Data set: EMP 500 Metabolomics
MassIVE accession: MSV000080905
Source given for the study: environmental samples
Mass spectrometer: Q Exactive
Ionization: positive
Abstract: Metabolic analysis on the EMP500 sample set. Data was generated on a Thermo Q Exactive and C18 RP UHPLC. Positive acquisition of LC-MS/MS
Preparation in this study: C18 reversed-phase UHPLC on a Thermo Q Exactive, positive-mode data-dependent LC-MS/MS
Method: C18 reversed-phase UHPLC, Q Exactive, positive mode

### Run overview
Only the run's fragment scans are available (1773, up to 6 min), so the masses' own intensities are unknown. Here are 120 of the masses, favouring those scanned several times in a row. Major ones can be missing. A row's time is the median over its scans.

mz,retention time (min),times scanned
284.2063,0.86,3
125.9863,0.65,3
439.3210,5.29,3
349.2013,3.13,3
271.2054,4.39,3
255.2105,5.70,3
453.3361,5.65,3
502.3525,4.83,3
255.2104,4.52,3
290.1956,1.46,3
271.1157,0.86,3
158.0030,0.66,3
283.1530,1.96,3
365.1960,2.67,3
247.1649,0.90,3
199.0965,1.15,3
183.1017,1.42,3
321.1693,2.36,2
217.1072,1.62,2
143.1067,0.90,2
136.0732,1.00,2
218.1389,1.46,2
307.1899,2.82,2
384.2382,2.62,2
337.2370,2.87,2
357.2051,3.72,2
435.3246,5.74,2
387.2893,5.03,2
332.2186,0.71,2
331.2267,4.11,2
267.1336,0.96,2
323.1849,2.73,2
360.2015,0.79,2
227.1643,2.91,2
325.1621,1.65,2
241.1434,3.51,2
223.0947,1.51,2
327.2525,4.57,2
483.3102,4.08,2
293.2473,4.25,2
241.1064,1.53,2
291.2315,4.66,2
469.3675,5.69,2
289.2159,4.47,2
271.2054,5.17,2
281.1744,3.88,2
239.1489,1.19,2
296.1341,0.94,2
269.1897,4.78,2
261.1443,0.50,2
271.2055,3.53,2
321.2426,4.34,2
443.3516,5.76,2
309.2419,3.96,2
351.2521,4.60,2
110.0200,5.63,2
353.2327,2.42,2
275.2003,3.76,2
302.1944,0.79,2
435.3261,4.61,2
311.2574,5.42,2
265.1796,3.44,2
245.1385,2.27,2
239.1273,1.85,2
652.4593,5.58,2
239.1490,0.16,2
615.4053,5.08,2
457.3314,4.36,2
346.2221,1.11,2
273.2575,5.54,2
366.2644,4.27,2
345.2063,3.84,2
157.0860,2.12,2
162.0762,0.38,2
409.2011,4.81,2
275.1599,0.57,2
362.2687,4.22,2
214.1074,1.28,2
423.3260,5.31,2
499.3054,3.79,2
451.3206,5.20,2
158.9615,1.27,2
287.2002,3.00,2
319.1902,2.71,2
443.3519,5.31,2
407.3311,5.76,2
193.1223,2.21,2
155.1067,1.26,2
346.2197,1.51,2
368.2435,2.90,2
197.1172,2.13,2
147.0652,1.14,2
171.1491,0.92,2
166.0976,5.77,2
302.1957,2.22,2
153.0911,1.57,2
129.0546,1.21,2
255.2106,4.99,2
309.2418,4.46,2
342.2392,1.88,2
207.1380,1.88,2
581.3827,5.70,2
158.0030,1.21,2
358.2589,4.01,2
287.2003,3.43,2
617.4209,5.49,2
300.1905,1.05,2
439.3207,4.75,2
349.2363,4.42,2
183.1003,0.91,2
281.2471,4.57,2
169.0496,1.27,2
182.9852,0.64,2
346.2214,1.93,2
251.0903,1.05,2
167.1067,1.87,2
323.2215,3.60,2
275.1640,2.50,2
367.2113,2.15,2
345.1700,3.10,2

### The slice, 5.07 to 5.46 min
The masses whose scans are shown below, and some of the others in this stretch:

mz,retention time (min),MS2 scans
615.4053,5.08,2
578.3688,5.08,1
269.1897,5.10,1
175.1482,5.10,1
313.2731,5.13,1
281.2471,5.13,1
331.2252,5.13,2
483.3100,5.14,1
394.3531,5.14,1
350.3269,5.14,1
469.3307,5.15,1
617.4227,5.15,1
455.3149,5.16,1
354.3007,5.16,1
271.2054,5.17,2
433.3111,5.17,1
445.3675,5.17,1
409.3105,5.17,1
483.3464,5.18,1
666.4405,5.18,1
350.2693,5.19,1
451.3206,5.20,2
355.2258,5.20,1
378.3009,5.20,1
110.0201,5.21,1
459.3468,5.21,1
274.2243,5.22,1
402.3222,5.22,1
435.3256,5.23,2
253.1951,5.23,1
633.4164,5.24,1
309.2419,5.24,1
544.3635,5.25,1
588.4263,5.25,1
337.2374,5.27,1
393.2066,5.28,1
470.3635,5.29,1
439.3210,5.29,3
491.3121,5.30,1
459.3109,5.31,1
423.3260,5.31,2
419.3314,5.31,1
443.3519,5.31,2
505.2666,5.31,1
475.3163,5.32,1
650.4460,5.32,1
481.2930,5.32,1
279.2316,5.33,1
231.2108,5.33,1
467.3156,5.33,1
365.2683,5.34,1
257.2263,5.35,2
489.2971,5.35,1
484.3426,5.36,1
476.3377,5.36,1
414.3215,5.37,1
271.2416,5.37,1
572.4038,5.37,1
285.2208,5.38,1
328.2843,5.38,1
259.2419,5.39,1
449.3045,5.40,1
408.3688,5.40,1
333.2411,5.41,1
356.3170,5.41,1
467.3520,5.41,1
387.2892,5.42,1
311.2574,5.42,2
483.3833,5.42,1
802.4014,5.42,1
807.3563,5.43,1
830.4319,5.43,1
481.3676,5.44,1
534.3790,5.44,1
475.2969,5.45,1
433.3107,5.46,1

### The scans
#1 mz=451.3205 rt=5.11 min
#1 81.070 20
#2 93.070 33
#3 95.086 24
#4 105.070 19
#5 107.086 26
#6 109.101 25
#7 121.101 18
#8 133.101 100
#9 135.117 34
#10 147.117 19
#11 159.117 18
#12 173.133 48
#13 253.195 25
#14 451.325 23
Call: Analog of 3-Hydroxy-11-ursen-28,13-olide (CC1CCC23CCC4(C)C5(C)CCC6C(C)(C)C(O)CCC6(C)C5C=CC4(OC2=O)C3C1C); mass difference -4.0313, -H4. That gives C30H42O3 ([M+H]+). The scaffold is a hypothesis.
Peak assignments: 81.070 = C6H9+; 93.070 = C7H9+; 95.086 = C7H11+; 105.070 = C8H9+; 107.086 = C8H11+; 109.101 = C8H13+; 451.325 = C30H43O3+ (precursor)

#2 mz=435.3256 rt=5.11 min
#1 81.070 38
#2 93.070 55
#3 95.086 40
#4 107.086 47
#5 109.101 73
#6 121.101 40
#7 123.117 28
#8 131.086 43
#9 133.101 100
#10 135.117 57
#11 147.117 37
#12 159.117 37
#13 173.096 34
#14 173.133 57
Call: The ion is C30H43O2+.
Peak assignments: 81.070 = C6H9+; 93.070 = C7H9+; 95.086 = C7H11+; 107.086 = C8H11+; 109.101 = C8H13+; 173.096 = C12H13O+

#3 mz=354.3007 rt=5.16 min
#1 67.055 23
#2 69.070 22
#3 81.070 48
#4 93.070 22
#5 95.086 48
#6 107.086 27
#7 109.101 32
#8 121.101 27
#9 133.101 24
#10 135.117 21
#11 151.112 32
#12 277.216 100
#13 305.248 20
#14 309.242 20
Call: The ion is C21H40NO3+.
Peak assignments: 67.055 = C5H7+; 69.070 = C5H9+; 81.070 = C6H9+; 93.070 = C7H9+; 95.086 = C7H11+; 107.086 = C8H11+; 109.101 = C8H13+; 151.112 = C10H15O+; 277.216 = C18H29O2+; 305.248 = C20H33O2+; 309.242 = C19H33O3+ (loss of C2H7N)

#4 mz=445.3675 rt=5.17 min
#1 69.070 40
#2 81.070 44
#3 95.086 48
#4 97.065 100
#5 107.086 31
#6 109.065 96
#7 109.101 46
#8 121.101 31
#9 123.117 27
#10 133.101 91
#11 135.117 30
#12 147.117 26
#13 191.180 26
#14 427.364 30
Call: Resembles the [M+H-H2O]+ spectrum of Protopanaxadiol (CC(C)=CCCC(C)(O)C1CCC2(C)C1C(O)CC1C3(C)CCC(O)C(C)(C)C3CCC12C, m/z 443.3884); the precursor differs by +O -CH2. That gives C29H49O3+. The scaffold is a hypothesis.
Peak assignments: 69.070 = C5H9+; 81.070 = C6H9+; 95.086 = C7H11+; 97.065 = C6H9O+; 107.086 = C8H11+; 109.065 = C7H9O+; 109.101 = C8H13+; 191.180 = C14H23+

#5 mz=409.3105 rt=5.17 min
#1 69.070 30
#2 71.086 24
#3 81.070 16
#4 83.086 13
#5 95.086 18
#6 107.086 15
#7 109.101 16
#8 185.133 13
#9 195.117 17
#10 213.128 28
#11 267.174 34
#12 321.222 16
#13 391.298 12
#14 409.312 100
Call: Best ion formula, uncertain: C28H41O2+. This scan alone may not settle the call.
Peak assignments: 69.070 = C5H9+; 71.086 = C5H11+; 81.070 = C6H9+; 83.086 = C6H11+; 95.086 = C7H11+; 107.086 = C8H11+; 109.101 = C8H13+; 185.133 = C14H17+; 195.117 = C15H15+; 213.128 = C15H17O+; 267.174 = C19H23O+; 321.222 = C23H29O+ (loss of C5H12O); 391.298 = C28H39O+ (loss of H2O); 409.312 = C28H41O2+ (precursor)

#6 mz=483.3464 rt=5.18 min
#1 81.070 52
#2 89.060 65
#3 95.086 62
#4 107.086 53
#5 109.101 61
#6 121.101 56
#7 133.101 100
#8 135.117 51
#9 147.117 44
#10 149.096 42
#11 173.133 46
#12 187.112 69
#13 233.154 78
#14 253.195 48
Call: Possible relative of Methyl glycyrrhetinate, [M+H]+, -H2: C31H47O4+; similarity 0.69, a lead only. Fragments with one fitting formula: 109.101 C8H13+, 107.086 C8H11+, 95.086 C7H11+, 89.060 C4H9O2+, 81.070 C6H9+.

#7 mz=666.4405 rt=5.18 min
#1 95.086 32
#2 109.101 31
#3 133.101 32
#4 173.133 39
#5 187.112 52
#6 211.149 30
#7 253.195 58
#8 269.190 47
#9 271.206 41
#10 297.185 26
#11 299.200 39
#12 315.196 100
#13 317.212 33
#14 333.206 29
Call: Ranked ion formulas (unconfirmed): C33H64NO12+ 0.29. Fragments with one fitting formula: 109.101 C8H13+, 95.086 C7H11+.

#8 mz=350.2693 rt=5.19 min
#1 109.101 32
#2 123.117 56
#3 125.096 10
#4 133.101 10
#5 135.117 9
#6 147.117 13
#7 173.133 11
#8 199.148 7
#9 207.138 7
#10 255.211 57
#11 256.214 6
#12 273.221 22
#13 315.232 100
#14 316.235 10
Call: Ion C21H36NO3+, likely [M+NH4]+ of C21H32O3; structure open.
Possible structures for C21H32O3 [M+NH4]+ (probability): 0.07 COC(=O)C1(C)CCCC2(C)C3CCC4(C(C)C)OC4C3=CCC12; 0.05 COC(=O)C1(C)CCCC2(C)C1CC=C1C=C(C(C)C)CCC12O; 0.88 none of these
Peak assignments: 109.101 = C8H13+; 125.096 = C8H13O+; 207.138 = C13H19O2+; 255.211 = C19H27+; 273.221 = C19H29O+ (loss of C2H7NO2); 315.232 = C21H31O2+ (loss of H2O + NH3)

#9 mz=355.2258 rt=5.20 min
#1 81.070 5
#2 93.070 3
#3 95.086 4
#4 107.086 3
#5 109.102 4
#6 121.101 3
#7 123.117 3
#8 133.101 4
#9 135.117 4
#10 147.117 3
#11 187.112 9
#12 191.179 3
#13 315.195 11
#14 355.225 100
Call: Comes out with scan 8, and together they fit one molecule, C21H32O3, as [M+NH4]+ there and [M+Na]+ here. That would make the ion C21H32NaO3+.
Peak assignments: 81.070 = C6H9+; 93.070 = C7H9+; 95.086 = C7H11+; 107.086 = C8H11+; 109.102 = C8H13+; 187.112 = C13H15O+; 191.179 = C14H23+; 355.225 = C21H32NaO3+ (precursor)

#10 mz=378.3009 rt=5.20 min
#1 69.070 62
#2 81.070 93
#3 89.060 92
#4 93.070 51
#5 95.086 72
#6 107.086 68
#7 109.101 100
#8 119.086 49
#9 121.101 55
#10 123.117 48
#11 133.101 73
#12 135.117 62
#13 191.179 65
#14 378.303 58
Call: Fragments with one fitting formula: 119.086 C9H11+, 109.101 C8H13+, 107.086 C8H11+, 95.086 C7H11+, 93.070 C7H9+, 89.060 C4H9O2+, 81.070 C6H9+, 69.070 C5H9+.

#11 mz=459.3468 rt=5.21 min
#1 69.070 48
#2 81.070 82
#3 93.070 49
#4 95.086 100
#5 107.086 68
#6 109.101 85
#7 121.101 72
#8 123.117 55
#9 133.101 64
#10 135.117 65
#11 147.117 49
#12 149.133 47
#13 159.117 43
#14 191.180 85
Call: Ion C29H47O4+, likely [M+H]+ of C29H46O4; structure open. Class: Prenol lipids.
Possible structures for C29H46O4 [M+H]+ (probability): 0.15 Platanic acid, CC(=O)C1CCC2(C(=O)O)CCC3(C)C(CCC4C5(C)CCC(O)C(C)(C)C5CCC43C)C12; 0.85 none of these
Peak assignments: 69.070 = C5H9+; 81.070 = C6H9+; 93.070 = C7H9+; 95.086 = C7H11+; 107.086 = C8H11+; 109.101 = C8H13+; 149.133 = C11H17+; 191.180 = C14H23+

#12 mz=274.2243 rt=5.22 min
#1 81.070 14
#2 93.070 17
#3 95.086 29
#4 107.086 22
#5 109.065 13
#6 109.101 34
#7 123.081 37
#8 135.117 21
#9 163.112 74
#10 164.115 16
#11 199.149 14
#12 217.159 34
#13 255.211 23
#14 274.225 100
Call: Fragments with one fitting formula: 109.101 C8H13+, 107.086 C8H11+, 95.086 C7H11+, 93.070 C7H9+, 81.070 C6H9+.

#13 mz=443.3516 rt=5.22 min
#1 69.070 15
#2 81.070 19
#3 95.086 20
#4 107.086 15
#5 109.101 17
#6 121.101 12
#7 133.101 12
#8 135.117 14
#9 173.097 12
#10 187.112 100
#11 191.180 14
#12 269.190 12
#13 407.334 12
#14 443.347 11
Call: The ion is C29H47O3+.
Peak assignments: 69.070 = C5H9+; 81.070 = C6H9+; 95.086 = C7H11+; 107.086 = C8H11+; 109.101 = C8H13+; 173.097 = C12H13O+; 187.112 = C13H15O+; 191.180 = C14H23+; 269.190 = C19H25O+

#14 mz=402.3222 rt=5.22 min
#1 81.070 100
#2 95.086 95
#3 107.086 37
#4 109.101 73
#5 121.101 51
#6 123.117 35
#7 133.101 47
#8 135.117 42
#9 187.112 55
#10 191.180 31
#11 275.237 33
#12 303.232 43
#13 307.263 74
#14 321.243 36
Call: Ion C22H44NO5+, likely [M+NH4]+ of C22H40O5; structure open.
Peak assignments: 81.070 = C6H9+; 95.086 = C7H11+; 107.086 = C8H11+; 109.101 = C8H13+; 187.112 = C13H15O+; 191.180 = C14H23+; 275.237 = C19H31O+; 303.232 = C20H31O2+; 307.263 = C20H35O2+; 321.243 = C20H33O3+

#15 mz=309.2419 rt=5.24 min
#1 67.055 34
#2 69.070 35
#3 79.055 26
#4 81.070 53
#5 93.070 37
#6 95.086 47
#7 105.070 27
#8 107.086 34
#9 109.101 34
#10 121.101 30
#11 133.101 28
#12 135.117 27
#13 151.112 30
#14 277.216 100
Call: Probably FA 18:3;O methyl ester, C19H32O3, as [M+H]+.
Peak assignments: 67.055 = C5H7+; 69.070 = C5H9+; 79.055 = C6H7+; 81.070 = C6H9+; 93.070 = C7H9+; 95.086 = C7H11+; 105.070 = C8H9+; 107.086 = C8H11+; 109.101 = C8H13+; 151.112 = C10H15O+; 277.216 = C18H29O2+ (loss of CH4O)

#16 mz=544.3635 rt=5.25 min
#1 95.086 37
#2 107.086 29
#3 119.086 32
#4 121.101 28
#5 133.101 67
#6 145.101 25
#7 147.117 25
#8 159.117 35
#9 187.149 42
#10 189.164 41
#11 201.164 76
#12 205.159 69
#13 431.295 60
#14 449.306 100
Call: Ion C32H50NO6+, likely [M+NH4]+ of C32H46O6; structure open.
Peak assignments: 95.086 = C7H11+; 107.086 = C8H11+; 119.086 = C9H11+; 187.149 = C14H19+; 189.164 = C14H21+; 201.164 = C15H21+; 205.159 = C14H21O+; 431.295 = C30H39O2+; 449.306 = C30H41O3+

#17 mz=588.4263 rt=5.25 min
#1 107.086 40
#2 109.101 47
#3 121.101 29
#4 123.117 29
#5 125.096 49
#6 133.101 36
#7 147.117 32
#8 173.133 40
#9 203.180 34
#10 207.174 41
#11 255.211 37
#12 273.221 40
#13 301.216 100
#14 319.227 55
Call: Best ion formula, uncertain: C35H58NO6+.
Possible structures for C35H54O6 [M+NH4]+ (probability): 0.21 COC(=O)C12CCC(C)(C)CC1C1=CCC3C4(COC(C)=O)CCC(OC(C)=O)C(C)(C)C4CCC3(C)C1(C)CC2; 0.13 C=C(C)C1CCC2(C(=O)OCC(=O)OC)CCC3(C)C(CCC4C5(C)CCC(OC(C)=O)C(C)(C)C5CCC43C)C12; 0.66 none of these
Peak assignments: 107.086 = C8H11+; 109.101 = C8H13+; 125.096 = C8H13O+; 203.180 = C15H23+; 207.174 = C14H23O+; 255.211 = C19H27+; 273.221 = C19H29O+; 301.216 = C20H29O2+; 319.227 = C20H31O3+

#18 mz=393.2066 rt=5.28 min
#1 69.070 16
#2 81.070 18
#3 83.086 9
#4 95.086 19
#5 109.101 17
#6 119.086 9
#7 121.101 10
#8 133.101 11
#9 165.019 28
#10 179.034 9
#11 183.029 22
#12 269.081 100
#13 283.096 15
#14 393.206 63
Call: Best ion formula, uncertain: C25H29O4+. This scan alone may not settle the call.
Peak assignments: 69.070 = C5H9+; 81.070 = C6H9+; 83.086 = C6H11+; 95.086 = C7H11+; 109.101 = C8H13+; 119.086 = C9H11+; 165.019 = C8H5O4+; 179.034 = C9H7O4+; 269.081 = C16H13O4+; 283.096 = C17H15O4+; 393.206 = C25H29O4+ (precursor)

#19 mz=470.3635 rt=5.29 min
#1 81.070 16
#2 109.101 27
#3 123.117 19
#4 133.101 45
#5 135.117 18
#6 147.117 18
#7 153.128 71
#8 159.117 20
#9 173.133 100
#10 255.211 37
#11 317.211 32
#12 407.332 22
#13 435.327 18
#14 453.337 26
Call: The ion is C30H48NO3+.
Peak assignments: 81.070 = C6H9+; 109.101 = C8H13+; 153.128 = C10H17O+; 255.211 = C19H27+; 317.211 = C20H29O3+; 407.332 = C29H43O+ (loss of CH5NO2); 435.327 = C30H43O2+ (loss of H2O + NH3); 453.337 = C30H45O3+ (loss of NH3)

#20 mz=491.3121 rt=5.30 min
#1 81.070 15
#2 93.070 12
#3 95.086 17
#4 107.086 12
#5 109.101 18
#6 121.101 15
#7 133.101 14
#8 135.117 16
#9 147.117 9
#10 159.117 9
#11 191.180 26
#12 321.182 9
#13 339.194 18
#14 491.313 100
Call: Ranked ion formulas (unconfirmed): C25H48O7P+ 0.59. The first would be C25H47O7P as [M+H]+. Under C25H48O7P+: peaks explained: 339.194 C15H32O6P+, 321.182 C15H30O5P+, 191.180 C14H23+, 109.101 C8H13+, 107.086 C8H11+, 95.086 C7H11+, 93.070 C7H9+, 81.070 C6H9+.

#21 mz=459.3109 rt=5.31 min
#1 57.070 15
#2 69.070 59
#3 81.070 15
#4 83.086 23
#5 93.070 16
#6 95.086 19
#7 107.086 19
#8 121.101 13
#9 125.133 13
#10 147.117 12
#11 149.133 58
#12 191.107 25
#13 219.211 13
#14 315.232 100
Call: Tentatively Chaxine B, CC(C)C(C)C=CC(C)C1CCC2C(=CC(=O)OC3(C)CCC(O)CC3=O)C(=O)CCC21C or a related isomer (C28H42O5, [M+H]+). Class: Prenol lipids.
Possible structures for C28H42O5 [M+H]+ (probability): 0.41 Chaxine B, CC(C)C(C)C=CC(C)C1CCC2C(=CC(=O)OC3(C)CCC(O)CC3=O)C(=O)CCC21C; 0.16 CC(C)C(C)C=CC(C)C1CCC2C(=CC(=O)OC3CCC(C)(O)C(=O)C3)C(=O)CCC21C; 0.43 none of these
Peak assignments: 57.070 = C4H9+; 69.070 = C5H9+; 81.070 = C6H9+; 83.086 = C6H11+; 93.070 = C7H9+; 95.086 = C7H11+; 107.086 = C8H11+; 125.133 = C9H17+; 149.133 = C11H17+; 191.107 = C12H15O2+; 219.211 = C16H27+; 315.232 = C21H31O2+

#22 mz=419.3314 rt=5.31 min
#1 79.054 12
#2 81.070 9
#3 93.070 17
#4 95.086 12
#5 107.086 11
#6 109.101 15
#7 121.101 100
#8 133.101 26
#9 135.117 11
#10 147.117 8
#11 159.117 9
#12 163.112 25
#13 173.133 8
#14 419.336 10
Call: Best ion formula, uncertain: C30H43O+.
Peak assignments: 79.054 = C6H7+; 81.070 = C6H9+; 93.070 = C7H9+; 95.086 = C7H11+; 107.086 = C8H11+; 109.101 = C8H13+; 163.112 = C11H15O+; 419.336 = C30H43O+ (precursor)

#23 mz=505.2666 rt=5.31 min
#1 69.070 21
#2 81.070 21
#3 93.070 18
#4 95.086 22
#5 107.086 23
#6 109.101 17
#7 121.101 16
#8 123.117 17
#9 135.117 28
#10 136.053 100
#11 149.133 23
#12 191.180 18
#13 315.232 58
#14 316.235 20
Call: Ranked ion formulas (unconfirmed): C23H42N2O8P+ 0.14. Fragments with one fitting formula: 149.133 C11H17+, 109.101 C8H13+, 107.086 C8H11+, 95.086 C7H11+, 93.070 C7H9+, 81.070 C6H9+, 69.070 C5H9+.

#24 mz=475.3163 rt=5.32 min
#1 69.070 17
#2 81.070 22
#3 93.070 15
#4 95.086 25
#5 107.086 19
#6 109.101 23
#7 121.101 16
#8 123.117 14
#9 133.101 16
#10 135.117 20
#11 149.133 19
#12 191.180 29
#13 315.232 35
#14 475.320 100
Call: Ion C30H44NaO3+, likely [M+Na]+ of C30H44O3; structure open. Another ion of the same compound would help confirm this.
Peak assignments: 69.070 = C5H9+; 81.070 = C6H9+; 93.070 = C7H9+; 95.086 = C7H11+; 107.086 = C8H11+; 109.101 = C8H13+; 149.133 = C11H17+; 191.180 = C14H23+; 315.232 = C21H31O2+; 475.320 = C30H44NaO3+ (precursor)

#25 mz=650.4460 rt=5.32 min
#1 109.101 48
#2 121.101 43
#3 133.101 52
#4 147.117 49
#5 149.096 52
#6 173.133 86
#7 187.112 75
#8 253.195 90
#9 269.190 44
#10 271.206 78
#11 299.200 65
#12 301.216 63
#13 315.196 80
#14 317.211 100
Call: Ranked ion formulas (unconfirmed): C33H64NO11+ 0.61. The first would be C33H60O11 as [M+NH4]+. Under C33H64NO11+: peaks explained: 317.211 C20H29O3+, 315.196 C20H27O3+, 301.216 C20H29O2+, 299.200 C20H27O2+, 271.206 C19H27O+, 269.190 C19H25O+, 253.195 C19H25+, 187.112 C13H15O+, 109.101 C8H13+.

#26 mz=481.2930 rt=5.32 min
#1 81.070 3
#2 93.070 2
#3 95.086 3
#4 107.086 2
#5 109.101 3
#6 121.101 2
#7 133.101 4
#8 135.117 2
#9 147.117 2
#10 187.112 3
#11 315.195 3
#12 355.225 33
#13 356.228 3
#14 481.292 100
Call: Appears at about the same time as scan 21, and the two masses fit one molecule, C28H42O5, as [M+H]+ there and [M+Na]+ here. So this ion is probably C28H42NaO5+.
Peak assignments: 81.070 = C6H9+; 93.070 = C7H9+; 95.086 = C7H11+; 107.086 = C8H11+; 109.101 = C8H13+; 187.112 = C13H15O+; 315.195 = C20H27O3+; 355.225 = C21H32NaO3+; 481.292 = C28H42NaO5+ (precursor)

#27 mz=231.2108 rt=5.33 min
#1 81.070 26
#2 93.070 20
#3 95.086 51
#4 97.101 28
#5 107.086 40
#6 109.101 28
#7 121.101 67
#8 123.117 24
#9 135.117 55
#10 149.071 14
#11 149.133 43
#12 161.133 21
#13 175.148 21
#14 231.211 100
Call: The ion is C17H27+.
Possible structures for C17H28O [M+H-H2O]+ (probability): 0.11 OC1(C2CCC3CCCCC3C2)C2CCCCC21; 0.05 8-(cyclohepten-1-yl)spiro[4.5]decan-8-ol, OC1(C2=CCCCCC2)CCC2(CCCC2)CC1; 0.04 di(cycloocten-1-yl)methanol, OC(C1=CCCCCCC1)C1=CCCCCCC1; 0.80 none of these
Peak assignments: 81.070 = C6H9+; 93.070 = C7H9+; 95.086 = C7H11+; 97.101 = C7H13+; 107.086 = C8H11+; 109.101 = C8H13+; 149.133 = C11H17+ (loss of C6H10); 161.133 = C12H17+ (loss of C5H10); 175.148 = C13H19+ (loss of C4H8); 231.211 = C17H27+ (precursor)

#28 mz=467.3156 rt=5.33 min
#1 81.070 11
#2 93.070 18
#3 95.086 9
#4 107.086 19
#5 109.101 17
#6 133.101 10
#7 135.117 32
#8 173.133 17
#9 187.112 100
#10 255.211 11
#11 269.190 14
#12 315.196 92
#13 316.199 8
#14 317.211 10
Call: Ion C30H43O4+, likely [M+H]+ of C30H42O4; structure open. Class: Prenol lipids.
Peak assignments: 81.070 = C6H9+; 93.070 = C7H9+; 95.086 = C7H11+; 107.086 = C8H11+; 109.101 = C8H13+; 187.112 = C13H15O+; 255.211 = C19H27+; 269.190 = C19H25O+; 315.196 = C20H27O3+; 317.211 = C20H29O3+

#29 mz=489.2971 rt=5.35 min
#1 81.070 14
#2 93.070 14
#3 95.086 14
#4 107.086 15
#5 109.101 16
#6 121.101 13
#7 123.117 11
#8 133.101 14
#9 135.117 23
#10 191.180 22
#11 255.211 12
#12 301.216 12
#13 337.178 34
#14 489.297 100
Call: Ion C30H42NaO4+, likely [M+Na]+ of C30H42O4; structure open. Another ion of the same compound would help confirm this.
Peak assignments: 81.070 = C6H9+; 93.070 = C7H9+; 95.086 = C7H11+; 107.086 = C8H11+; 109.101 = C8H13+; 191.180 = C14H23+; 255.211 = C19H27+; 301.216 = C20H29O2+; 337.178 = C20H26NaO3+; 489.297 = C30H42NaO4+ (precursor)

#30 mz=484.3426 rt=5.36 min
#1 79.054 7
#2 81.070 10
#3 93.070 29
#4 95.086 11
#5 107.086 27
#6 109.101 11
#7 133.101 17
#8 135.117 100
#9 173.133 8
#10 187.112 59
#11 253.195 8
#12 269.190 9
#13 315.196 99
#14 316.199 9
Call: Appears at about the same time as scan 29, and the two masses fit one molecule, C30H42O4, as [M+Na]+ there and [M+NH4]+ here. That would make the ion C30H46NO4+.
Peak assignments: 79.054 = C6H7+; 81.070 = C6H9+; 93.070 = C7H9+; 95.086 = C7H11+; 107.086 = C8H11+; 109.101 = C8H13+; 187.112 = C13H15O+; 253.195 = C19H25+; 269.190 = C19H25O+; 315.196 = C20H27O3+

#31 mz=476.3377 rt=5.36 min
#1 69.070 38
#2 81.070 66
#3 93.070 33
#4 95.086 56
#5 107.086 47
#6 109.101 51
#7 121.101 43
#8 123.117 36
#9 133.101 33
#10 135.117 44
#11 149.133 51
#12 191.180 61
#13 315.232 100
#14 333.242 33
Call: Elutes with scan 21, and the two masses fit one molecule, C28H42O5, as [M+H]+ there and [M+NH4]+ here. So this ion is probably C28H46NO5+.
Possible structures for C28H42O5 [M+NH4]+ (probability): 0.28 Chaxine B, CC(C)C(C)C=CC(C)C1CCC2C(=CC(=O)OC3(C)CCC(O)CC3=O)C(=O)CCC21C; 0.09 CC(C)C(C)C=CC(C)C1CCC2C(=CC(=O)OC3CCC(C)(O)C(=O)C3)C(=O)CCC21C; 0.63 none of these
Peak assignments: 69.070 = C5H9+; 81.070 = C6H9+; 93.070 = C7H9+; 95.086 = C7H11+; 107.086 = C8H11+; 109.101 = C8H13+; 149.133 = C11H17+; 191.180 = C14H23+; 315.232 = C21H31O2+; 333.242 = C21H33O3+

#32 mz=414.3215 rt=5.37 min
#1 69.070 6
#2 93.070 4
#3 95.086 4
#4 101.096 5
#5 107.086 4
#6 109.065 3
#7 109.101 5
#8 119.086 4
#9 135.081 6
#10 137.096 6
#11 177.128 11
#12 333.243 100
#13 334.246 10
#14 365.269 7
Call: Ion C23H44NO5+, likely [M+NH4]+ of C23H40O5; structure open.
Peak assignments: 69.070 = C5H9+; 95.086 = C7H11+; 101.096 = C6H13O+; 109.101 = C8H13+; 119.086 = C9H11+; 135.081 = C9H11O+; 137.096 = C9H13O+; 177.128 = C12H17O+; 333.243 = C21H33O3+; 365.269 = C22H37O4+

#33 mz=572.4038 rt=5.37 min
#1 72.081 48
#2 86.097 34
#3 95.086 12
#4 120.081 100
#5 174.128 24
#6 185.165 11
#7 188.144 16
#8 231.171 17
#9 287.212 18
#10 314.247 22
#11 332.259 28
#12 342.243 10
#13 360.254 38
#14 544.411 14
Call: Ion C33H54N3O5+, likely [M+H]+ of C33H53N3O5; structure open.
Peak assignments: 72.081 = C4H10N+; 86.097 = C5H12N+; 95.086 = C7H11+; 120.081 = C8H10N+; 174.128 = C12H16N+; 185.165 = C10H21N2O+; 188.144 = C13H18N+; 231.171 = C11H23N2O3+; 287.212 = C18H27N2O+; 314.247 = C21H32NO+; 332.259 = C21H34NO2+; 342.243 = C22H32NO2+; 360.254 = C22H34NO3+; 544.411 = C32H54N3O4+ (loss of CO)

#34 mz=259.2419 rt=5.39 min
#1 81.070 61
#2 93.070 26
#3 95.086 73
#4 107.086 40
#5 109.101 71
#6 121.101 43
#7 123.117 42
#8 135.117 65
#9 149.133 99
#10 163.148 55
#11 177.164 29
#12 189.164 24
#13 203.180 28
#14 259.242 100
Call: The ion is C19H31+.
Peak assignments: 81.070 = C6H9+; 93.070 = C7H9+; 95.086 = C7H11+; 107.086 = C8H11+; 109.101 = C8H13+; 149.133 = C11H17+; 163.148 = C12H19+ (loss of C7H12); 177.164 = C13H21+ (loss of C6H10); 189.164 = C14H21+ (loss of C5H10); 203.180 = C15H23+ (loss of C4H8); 259.242 = C19H31+ (precursor)

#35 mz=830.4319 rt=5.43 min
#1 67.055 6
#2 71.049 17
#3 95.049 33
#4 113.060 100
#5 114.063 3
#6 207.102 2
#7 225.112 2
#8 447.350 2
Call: Fragments with one fitting formula: 113.060 C6H9O2+, 95.049 C6H7O+, 71.049 C4H7O+, 67.055 C5H7+.

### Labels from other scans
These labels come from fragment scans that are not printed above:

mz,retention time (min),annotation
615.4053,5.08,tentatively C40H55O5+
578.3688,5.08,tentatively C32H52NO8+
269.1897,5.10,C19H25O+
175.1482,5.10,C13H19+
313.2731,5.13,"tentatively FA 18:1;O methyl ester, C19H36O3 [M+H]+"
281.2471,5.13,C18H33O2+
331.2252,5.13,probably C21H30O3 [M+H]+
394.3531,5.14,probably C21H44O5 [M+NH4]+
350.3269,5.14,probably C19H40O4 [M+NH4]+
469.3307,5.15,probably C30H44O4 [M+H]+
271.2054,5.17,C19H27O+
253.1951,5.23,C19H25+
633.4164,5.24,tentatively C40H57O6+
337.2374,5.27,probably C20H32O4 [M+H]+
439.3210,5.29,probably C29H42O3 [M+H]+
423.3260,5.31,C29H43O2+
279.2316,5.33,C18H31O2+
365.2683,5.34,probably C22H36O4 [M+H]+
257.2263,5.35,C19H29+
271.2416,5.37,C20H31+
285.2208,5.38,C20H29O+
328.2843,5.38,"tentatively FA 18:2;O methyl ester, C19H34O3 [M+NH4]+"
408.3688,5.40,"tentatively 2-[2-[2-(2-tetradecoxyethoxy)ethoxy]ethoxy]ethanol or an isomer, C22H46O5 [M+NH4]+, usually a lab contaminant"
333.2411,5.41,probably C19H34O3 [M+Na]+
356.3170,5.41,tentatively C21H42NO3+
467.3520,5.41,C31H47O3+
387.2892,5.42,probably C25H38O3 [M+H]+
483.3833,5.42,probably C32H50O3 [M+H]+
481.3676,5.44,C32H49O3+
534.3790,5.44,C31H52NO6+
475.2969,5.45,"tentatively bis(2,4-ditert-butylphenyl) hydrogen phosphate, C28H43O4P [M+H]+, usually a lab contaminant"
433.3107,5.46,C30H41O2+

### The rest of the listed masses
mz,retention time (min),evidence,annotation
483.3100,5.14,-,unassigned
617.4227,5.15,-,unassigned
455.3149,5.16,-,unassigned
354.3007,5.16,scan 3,C21H40NO3+
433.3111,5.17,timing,probably [M+H-2H2O]+ of the molecule that gives 469.3307 (C30H44O4)
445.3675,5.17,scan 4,C29H49O3+
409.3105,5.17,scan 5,tentatively C28H41O2+
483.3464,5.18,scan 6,unassigned
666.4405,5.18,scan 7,unassigned
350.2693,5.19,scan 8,probably C21H32O3 [M+NH4]+
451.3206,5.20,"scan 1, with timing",probably [M+H-H2O]+ of the molecule that gives 469.3307 (C30H44O4)
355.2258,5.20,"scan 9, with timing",probably [M+Na]+ of the molecule that gives 350.2693 (C21H32O3)
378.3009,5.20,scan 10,unassigned
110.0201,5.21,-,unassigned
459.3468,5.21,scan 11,probably C29H46O4 [M+H]+
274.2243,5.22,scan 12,unassigned
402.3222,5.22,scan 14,probably C22H40O5 [M+NH4]+
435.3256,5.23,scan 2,C30H43O2+
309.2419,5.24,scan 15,"likely FA 18:3;O methyl ester, C19H32O3 [M+H]+"
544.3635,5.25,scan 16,probably C32H46O6 [M+NH4]+
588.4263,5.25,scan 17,tentatively C35H58NO6+
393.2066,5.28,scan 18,tentatively C25H29O4+
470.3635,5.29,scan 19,C30H48NO3+
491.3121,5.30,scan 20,unassigned
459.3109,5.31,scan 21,"tentatively Chaxine B or an isomer, C28H42O5 [M+H]+"
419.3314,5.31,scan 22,tentatively C30H43O+
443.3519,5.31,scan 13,C29H47O3+
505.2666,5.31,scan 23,unassigned
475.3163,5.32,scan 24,probably C30H44O3 [M+Na]+
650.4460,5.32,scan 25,unassigned
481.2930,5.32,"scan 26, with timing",probably [M+Na]+ of the molecule that gives 459.3109 (tentatively Chaxine B or an isomer)
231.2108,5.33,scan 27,C17H27+
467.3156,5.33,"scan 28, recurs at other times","probably C30H42O4 [M+H]+ (perhaps background, or a peak's tail)"
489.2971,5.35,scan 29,probably C30H42O4 [M+Na]+
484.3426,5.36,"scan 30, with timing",probably [M+NH4]+ of the molecule that gives 489.2971 (C30H42O4)
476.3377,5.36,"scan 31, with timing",probably [M+NH4]+ of the molecule that gives 459.3109 (tentatively Chaxine B or an isomer)
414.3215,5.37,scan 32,probably C23H40O5 [M+NH4]+
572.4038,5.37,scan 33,probably C33H53N3O5 [M+H]+
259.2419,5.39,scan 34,C19H31+
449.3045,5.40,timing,probably [M+H-H2O]+ of the molecule that gives 489.2971 (C30H42O4)
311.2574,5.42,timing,probably [M+H]+ of the molecule that gives 328.2843 (tentatively FA 18:2;O methyl ester)
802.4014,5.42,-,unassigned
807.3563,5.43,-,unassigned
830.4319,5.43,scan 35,unassigned

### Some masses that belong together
- At 5.15 min, 3 masses probably come from one molecule, C30H44O4: 469.3307 [M+H]+, 451.3206 [M+H-H2O]+ and 433.3111 [M+H-2H2O]+.
- At 5.19 min, 2 masses probably come from one molecule, C21H32O3: 350.2693 [M+NH4]+ and 355.2258 [M+Na]+.
- At 5.31 min, 3 masses probably come from one molecule, tentatively Chaxine B or an isomer (C28H42O5): 459.3109 [M+H]+, 481.2930 [M+Na]+ and 476.3377 [M+NH4]+.
- At 5.35 min, 3 masses probably come from one molecule, C30H42O4: 489.2971 [M+Na]+, 484.3426 [M+NH4]+ and 449.3045 [M+H-H2O]+.
- At 5.38 min, 2 masses probably come from one molecule, tentatively FA 18:2;O methyl ester (C19H34O3): 328.2843 [M+NH4]+ and 311.2574 [M+H]+.